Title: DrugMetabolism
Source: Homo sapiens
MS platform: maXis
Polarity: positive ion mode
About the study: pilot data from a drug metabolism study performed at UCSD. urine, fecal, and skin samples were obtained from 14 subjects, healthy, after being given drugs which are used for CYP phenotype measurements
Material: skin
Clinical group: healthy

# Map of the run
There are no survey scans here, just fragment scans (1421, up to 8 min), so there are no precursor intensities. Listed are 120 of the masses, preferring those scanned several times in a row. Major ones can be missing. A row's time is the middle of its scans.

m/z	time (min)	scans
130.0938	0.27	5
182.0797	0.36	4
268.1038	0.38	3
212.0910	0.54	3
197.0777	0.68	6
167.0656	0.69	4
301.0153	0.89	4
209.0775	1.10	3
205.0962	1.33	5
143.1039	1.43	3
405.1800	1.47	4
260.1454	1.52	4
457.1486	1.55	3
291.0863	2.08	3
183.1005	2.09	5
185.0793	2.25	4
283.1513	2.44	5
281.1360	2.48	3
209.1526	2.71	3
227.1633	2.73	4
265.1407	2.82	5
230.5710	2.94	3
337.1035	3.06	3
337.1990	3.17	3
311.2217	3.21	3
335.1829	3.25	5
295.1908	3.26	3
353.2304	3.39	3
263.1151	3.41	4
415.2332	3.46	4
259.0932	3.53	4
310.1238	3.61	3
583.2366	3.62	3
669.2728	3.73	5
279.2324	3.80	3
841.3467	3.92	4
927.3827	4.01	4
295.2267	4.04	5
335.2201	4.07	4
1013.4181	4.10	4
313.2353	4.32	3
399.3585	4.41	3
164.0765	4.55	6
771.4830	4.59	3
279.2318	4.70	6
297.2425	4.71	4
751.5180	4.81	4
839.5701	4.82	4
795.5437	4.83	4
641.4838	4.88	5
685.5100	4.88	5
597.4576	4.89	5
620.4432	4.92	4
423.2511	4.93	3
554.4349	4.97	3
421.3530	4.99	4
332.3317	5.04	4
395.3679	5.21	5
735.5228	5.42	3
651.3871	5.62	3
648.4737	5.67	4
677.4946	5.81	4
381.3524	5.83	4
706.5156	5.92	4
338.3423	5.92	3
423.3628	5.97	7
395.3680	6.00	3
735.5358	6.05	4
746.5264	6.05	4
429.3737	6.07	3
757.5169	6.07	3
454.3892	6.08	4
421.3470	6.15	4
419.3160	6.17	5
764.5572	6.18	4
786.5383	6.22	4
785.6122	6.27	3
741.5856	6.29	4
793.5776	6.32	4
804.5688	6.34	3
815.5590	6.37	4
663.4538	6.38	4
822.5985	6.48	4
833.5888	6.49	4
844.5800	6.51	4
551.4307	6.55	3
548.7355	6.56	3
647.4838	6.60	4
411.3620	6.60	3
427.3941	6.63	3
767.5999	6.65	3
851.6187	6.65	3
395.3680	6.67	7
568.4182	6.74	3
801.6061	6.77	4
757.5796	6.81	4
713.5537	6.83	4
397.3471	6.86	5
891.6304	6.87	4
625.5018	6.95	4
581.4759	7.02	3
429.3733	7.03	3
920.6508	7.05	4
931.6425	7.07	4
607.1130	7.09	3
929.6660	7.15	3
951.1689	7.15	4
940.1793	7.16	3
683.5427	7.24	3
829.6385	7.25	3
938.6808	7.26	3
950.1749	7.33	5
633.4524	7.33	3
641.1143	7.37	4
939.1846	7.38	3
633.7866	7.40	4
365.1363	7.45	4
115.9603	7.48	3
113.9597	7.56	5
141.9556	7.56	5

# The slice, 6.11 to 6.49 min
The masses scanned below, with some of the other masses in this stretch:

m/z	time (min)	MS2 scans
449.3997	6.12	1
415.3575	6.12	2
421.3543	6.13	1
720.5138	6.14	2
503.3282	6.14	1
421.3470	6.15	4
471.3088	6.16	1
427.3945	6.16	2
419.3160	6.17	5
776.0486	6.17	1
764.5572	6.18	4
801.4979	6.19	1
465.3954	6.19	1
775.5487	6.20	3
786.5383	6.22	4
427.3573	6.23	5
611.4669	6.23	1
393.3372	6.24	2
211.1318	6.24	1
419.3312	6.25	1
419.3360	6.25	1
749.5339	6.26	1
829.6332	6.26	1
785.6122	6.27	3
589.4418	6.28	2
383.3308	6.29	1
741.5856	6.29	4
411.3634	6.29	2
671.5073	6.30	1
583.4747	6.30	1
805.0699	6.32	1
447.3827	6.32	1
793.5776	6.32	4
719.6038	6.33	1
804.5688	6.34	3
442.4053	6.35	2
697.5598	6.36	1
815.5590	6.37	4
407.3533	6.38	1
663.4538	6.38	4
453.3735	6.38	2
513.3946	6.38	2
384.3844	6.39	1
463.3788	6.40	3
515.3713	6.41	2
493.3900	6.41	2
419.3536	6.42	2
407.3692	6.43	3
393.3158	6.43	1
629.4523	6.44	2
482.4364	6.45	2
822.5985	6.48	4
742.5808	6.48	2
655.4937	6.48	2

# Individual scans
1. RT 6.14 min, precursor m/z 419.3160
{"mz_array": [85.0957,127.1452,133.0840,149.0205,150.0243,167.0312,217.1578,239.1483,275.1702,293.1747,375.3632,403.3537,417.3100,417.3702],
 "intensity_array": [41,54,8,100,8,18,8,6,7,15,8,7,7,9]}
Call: The ion is C26H43O4+. Some main peaks are unassigned, so the spectrum may be mixed.

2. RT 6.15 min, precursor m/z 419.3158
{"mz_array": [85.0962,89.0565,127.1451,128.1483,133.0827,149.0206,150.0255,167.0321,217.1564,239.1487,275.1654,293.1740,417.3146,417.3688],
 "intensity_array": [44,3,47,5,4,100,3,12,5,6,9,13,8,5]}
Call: Tentative composition C26H43O4+. A better scan would help confirm this. Some main peaks are unassigned, so the spectrum may be mixed.

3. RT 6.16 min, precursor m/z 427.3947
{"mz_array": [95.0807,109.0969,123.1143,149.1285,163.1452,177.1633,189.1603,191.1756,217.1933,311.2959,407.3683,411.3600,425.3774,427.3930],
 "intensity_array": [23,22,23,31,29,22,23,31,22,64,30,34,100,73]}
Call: C30H51O+; most likely C30H50O as [M+H]+. No structure assigned.

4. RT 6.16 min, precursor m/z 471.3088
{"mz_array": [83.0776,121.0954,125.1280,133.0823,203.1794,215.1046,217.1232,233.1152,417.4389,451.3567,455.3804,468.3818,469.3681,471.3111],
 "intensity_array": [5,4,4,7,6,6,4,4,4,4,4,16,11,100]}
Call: By mass alone: 121.0954 C4H13N2O2+. Formula: undetermined. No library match.

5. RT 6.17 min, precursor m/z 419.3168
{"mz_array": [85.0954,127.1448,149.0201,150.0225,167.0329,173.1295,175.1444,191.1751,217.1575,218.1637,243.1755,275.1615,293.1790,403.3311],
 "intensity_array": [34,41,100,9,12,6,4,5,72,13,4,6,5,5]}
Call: Tentative composition C26H43O4+. Some main peaks are unassigned, so the spectrum may be mixed.

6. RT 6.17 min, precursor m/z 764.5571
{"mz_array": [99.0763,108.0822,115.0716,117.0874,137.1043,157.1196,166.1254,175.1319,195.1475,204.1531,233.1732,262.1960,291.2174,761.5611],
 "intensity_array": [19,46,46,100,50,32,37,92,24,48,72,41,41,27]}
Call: Tentative composition C42H79NNaO9+. This ion alone may not settle the call. Some main peaks are unassigned, so the spectrum may be mixed.

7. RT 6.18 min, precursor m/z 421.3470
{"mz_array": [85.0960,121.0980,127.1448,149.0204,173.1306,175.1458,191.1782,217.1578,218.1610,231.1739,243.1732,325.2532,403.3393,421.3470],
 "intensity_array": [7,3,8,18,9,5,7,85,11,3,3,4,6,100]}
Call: Tentative composition C30H45O+. A better scan would help confirm this.
Possible structures for C30H46O2 [M+H-H2O]+ (probability):
- CC(C)C1C(O)CC2(C)CCC3(C)C(=CCC4C5(C)C=CC(=O)C(C)(C)C5CCC43C)C12 (10%)
- other (90%)

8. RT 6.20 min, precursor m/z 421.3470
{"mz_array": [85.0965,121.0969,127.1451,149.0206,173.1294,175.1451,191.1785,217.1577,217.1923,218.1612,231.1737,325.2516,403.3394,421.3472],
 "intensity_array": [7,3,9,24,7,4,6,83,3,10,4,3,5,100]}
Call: Tentative composition C30H45O+. A better scan would help confirm this.
Possible structures for C30H46O2 [M+H-H2O]+ (probability):
- CC(C)C1C(O)CC2(C)CCC3(C)C(=CCC4C5(C)C=CC(=O)C(C)(C)C5CCC43C)C12 (10%)
- other (90%)

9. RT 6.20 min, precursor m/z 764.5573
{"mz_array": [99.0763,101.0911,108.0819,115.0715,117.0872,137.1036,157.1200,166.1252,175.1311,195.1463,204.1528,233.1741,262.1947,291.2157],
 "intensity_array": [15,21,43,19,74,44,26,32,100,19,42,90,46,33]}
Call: Tentative composition C42H79NNaO9+. This ion alone may not settle the call.

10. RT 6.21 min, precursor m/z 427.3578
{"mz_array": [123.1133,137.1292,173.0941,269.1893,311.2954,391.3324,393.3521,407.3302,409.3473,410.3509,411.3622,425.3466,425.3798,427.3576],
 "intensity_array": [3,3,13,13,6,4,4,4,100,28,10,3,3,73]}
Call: Mass differences fit H2O to 409.3473. The ion is C29H47O2+. A better scan would help confirm this.

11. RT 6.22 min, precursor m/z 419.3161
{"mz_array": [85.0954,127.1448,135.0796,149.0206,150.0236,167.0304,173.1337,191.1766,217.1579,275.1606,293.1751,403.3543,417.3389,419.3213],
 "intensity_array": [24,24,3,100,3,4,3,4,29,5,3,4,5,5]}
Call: C26H43O4+; most likely C26H42O4 as [M+H]+. No structure assigned. Some main peaks are unassigned, so the spectrum may be mixed.

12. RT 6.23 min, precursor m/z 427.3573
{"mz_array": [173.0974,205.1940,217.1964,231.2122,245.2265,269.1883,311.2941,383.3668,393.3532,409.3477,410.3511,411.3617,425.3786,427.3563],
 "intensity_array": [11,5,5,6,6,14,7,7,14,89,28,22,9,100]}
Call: Mass differences fit H2O to 409.3477. The ion is C29H47O2+. A better scan would help confirm this.

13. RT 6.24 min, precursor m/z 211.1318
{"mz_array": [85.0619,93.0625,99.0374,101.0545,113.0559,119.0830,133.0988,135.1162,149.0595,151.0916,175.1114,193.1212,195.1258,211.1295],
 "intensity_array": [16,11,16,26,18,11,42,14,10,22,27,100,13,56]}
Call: Mass differences fit H2O to 193.1212, 2 H2O to 175.1114. The ion is C12H19O3+.

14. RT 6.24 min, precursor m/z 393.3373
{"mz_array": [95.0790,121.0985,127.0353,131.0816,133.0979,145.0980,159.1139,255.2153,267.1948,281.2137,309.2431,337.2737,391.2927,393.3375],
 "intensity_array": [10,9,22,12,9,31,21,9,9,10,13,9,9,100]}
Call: Mass differences fit C4H8 to 337.2737. Formula: undetermined. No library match.

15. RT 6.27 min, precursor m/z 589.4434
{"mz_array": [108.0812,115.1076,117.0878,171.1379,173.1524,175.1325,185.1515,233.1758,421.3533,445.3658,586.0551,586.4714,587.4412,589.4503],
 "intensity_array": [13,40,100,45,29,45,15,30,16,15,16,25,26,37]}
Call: By mass alone: 108.0812 C7H10N+. Formula: undetermined. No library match.

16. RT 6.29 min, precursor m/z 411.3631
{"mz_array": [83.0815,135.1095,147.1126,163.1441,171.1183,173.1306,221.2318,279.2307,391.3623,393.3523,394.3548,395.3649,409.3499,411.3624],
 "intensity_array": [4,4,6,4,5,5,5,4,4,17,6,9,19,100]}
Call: Mass differences fit H2O to 393.3523. Tentative composition C29H47O+. A better scan would help confirm this.

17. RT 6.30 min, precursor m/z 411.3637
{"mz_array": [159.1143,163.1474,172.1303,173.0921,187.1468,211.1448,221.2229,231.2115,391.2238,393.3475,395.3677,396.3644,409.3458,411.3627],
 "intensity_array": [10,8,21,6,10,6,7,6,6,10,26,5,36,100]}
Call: Tentative composition C29H47O+. A better scan would help confirm this.

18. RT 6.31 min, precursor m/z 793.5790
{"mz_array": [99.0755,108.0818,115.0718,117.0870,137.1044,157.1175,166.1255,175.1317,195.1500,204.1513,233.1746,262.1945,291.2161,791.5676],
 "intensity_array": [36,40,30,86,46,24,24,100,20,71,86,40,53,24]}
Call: Tentative composition C44H83NaO8P+. This ion alone may not settle the call.

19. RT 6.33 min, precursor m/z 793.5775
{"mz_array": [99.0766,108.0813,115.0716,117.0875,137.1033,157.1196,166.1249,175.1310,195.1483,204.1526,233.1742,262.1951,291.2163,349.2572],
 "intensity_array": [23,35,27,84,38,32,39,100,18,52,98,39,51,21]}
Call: Tentative composition C44H83NaO8P+. This ion alone may not settle the call.

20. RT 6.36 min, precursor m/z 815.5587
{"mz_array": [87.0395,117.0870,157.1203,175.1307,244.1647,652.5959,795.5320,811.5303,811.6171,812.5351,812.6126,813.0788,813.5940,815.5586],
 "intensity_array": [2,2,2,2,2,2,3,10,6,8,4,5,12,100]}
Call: Tentative composition C46H81NaO8P+. This ion alone may not settle the call.

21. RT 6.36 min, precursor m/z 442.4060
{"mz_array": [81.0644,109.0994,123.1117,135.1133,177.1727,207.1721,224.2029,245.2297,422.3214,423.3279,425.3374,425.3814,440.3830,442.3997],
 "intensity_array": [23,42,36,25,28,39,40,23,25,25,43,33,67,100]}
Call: Tentative composition C30H52NO+. This ion alone may not settle the call. Some main peaks are unassigned, so the spectrum may be mixed.

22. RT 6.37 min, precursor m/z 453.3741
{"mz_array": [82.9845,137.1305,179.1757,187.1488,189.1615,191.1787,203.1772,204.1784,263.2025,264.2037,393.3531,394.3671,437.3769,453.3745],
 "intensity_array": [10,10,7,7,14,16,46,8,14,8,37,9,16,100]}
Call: Mass differences fit C2H4O2 to 393.3531. C31H49O2+; most likely C31H48O2 as [M+H]+. No structure assigned.
Possible structures (probability):
- COC(=O)C12CCC(C)(C)CC1C1=CCC3C4(C)CC=CC(C)(C)C4CCC3(C)C1(C)CC2 as [M+H]+ (31%)
- COC(=O)C12CCC(C)(C)CC1C1=CCC3C4(C)CCC(C)C(C)=C4CCC3(C)C1(C)CC2 as [M+H]+ (14%)
- COC(=O)C12CCC(C)(C)CC1C1=CCC3C4(C)CCC(O)C(C)(C)C4CCC3(C)C1(C)CC2 as [M+H-H2O]+ (9%)
- COC(=O)C12CCC(C)(C)CC1C1=CCC3C4(C)CCC(C)=C(C)C4CCC3(C)C1(C)CC2 as [M+H]+ (5%)
- other (41%)

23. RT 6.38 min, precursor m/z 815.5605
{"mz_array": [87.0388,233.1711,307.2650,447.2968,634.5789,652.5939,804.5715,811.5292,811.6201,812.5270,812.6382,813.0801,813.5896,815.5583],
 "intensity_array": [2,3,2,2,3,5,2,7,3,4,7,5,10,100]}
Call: Tentative composition C46H81NaO8P+. This ion alone may not settle the call.

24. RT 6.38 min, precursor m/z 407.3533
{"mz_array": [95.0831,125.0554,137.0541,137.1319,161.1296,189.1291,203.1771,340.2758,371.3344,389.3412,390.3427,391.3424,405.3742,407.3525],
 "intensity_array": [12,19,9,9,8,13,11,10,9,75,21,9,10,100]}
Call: Mass differences fit H2O to 389.3412. Tentative composition C26H47O3+.

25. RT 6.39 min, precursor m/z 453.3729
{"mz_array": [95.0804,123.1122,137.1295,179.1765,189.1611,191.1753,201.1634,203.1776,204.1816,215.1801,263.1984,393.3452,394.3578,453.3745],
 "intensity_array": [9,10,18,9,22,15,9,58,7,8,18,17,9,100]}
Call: The ion is C31H49O2+.
Possible structures for C31H48O2 [M+H]+ (probability):
- COC(=O)C12CCC(C)(C)CC1C1=CCC3C4(C)CCC(=C(C)C)C4CCC3(C)C1(C)CC2 (9%)
- COC(=O)C12CCC(C)(C)CC1C1=CCC3C4(C)CC=CC(C)(C)C4CCC3(C)C1(C)CC2 (4%)
- other (87%)

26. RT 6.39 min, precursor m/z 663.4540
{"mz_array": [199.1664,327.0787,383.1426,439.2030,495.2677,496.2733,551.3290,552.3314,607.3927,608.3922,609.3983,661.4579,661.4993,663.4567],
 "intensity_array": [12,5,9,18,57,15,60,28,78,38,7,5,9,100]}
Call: C42H63O4P, seen as [M+H]+. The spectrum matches Tris(2,4-di-tert-butylphenyl)phosphate, CC(C)(C)c1ccc(OP(=O)(Oc2ccc(C(C)(C)C)cc2C(C)(C)C)Oc2ccc(C(C)(C)C)cc2C(C)(C)C)c(C(C)(C)C)c1 (MSI level 2).

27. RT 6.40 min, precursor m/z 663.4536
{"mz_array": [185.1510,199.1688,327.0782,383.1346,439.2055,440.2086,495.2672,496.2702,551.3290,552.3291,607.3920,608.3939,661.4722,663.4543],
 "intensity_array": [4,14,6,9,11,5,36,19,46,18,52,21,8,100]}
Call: Tentative: Tris(2,4-di-tert-butylphenyl)phosphate (C42H63O4P, [M+H]+), CC(C)(C)c1ccc(OP(=O)(Oc2ccc(C(C)(C)C)cc2C(C)(C)C)Oc2ccc(C(C)(C)C)cc2C(C)(C)C)c(C(C)(C)C)c1, or a close isomer.

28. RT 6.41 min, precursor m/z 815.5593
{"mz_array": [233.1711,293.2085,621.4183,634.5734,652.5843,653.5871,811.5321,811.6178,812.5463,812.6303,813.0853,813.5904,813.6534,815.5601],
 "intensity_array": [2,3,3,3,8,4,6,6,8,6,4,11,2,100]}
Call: Tentative composition C46H81NaO8P+. This ion alone may not settle the call.

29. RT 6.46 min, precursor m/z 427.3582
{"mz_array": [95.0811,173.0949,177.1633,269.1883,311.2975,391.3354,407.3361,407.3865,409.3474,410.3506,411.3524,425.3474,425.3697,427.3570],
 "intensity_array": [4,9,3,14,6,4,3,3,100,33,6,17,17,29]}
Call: Mass differences fit H2O to 409.3474. Tentative composition C29H47O2+.

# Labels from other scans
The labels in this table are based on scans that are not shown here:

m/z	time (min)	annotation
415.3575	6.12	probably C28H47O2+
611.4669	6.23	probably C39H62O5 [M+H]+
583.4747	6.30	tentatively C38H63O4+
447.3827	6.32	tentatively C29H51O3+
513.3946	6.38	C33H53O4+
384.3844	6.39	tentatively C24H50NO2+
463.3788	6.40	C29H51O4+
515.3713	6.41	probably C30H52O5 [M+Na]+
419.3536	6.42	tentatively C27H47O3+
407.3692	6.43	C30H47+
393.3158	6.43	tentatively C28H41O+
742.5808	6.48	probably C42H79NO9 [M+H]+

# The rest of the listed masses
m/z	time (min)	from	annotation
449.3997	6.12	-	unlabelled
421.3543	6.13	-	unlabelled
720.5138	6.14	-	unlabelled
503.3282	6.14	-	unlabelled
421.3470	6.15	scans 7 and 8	tentatively C30H45O+
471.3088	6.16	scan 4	unlabelled
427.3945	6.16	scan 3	probably C30H50O [M+H]+
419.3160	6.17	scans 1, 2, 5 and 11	probably C26H42O4 [M+H]+ (the spectrum may be mixed)
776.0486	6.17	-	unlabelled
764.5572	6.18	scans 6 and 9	tentatively C42H79NNaO9+ (the spectrum may be mixed)
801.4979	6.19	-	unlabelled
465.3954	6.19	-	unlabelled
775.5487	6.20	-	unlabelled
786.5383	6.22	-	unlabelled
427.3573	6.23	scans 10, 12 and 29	probably C29H47O2+
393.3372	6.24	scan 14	unlabelled
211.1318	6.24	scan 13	probably C12H19O3+
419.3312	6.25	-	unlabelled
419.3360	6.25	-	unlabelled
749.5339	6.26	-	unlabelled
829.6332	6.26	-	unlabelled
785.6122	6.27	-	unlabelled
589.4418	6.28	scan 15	unlabelled
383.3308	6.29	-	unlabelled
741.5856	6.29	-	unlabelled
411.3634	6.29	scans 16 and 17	tentatively C29H47O+
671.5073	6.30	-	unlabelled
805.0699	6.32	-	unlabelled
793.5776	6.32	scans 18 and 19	tentatively C44H83NaO8P+
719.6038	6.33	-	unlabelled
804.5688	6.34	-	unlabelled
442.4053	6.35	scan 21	tentatively C30H52NO+ (the spectrum may be mixed)
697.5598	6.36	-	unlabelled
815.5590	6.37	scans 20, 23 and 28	tentatively C46H81NaO8P+
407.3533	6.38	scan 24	tentatively C26H47O3+
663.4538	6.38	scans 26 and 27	putatively Tris(2,4-di-tert-butylphenyl)phosphate, C42H63O4P [M+H]+, usually a lab contaminant
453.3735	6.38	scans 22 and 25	probably C31H48O2 [M+H]+
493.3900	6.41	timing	probably [M+H]+ of the molecule that gives 515.3713 (C30H52O5)
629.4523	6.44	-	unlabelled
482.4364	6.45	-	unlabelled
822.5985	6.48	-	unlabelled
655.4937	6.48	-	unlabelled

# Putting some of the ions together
- At 6.41 min, 2 masses probably come from one molecule, C30H52O5: 515.3713 [M+Na]+ and 493.3900 [M+H]+.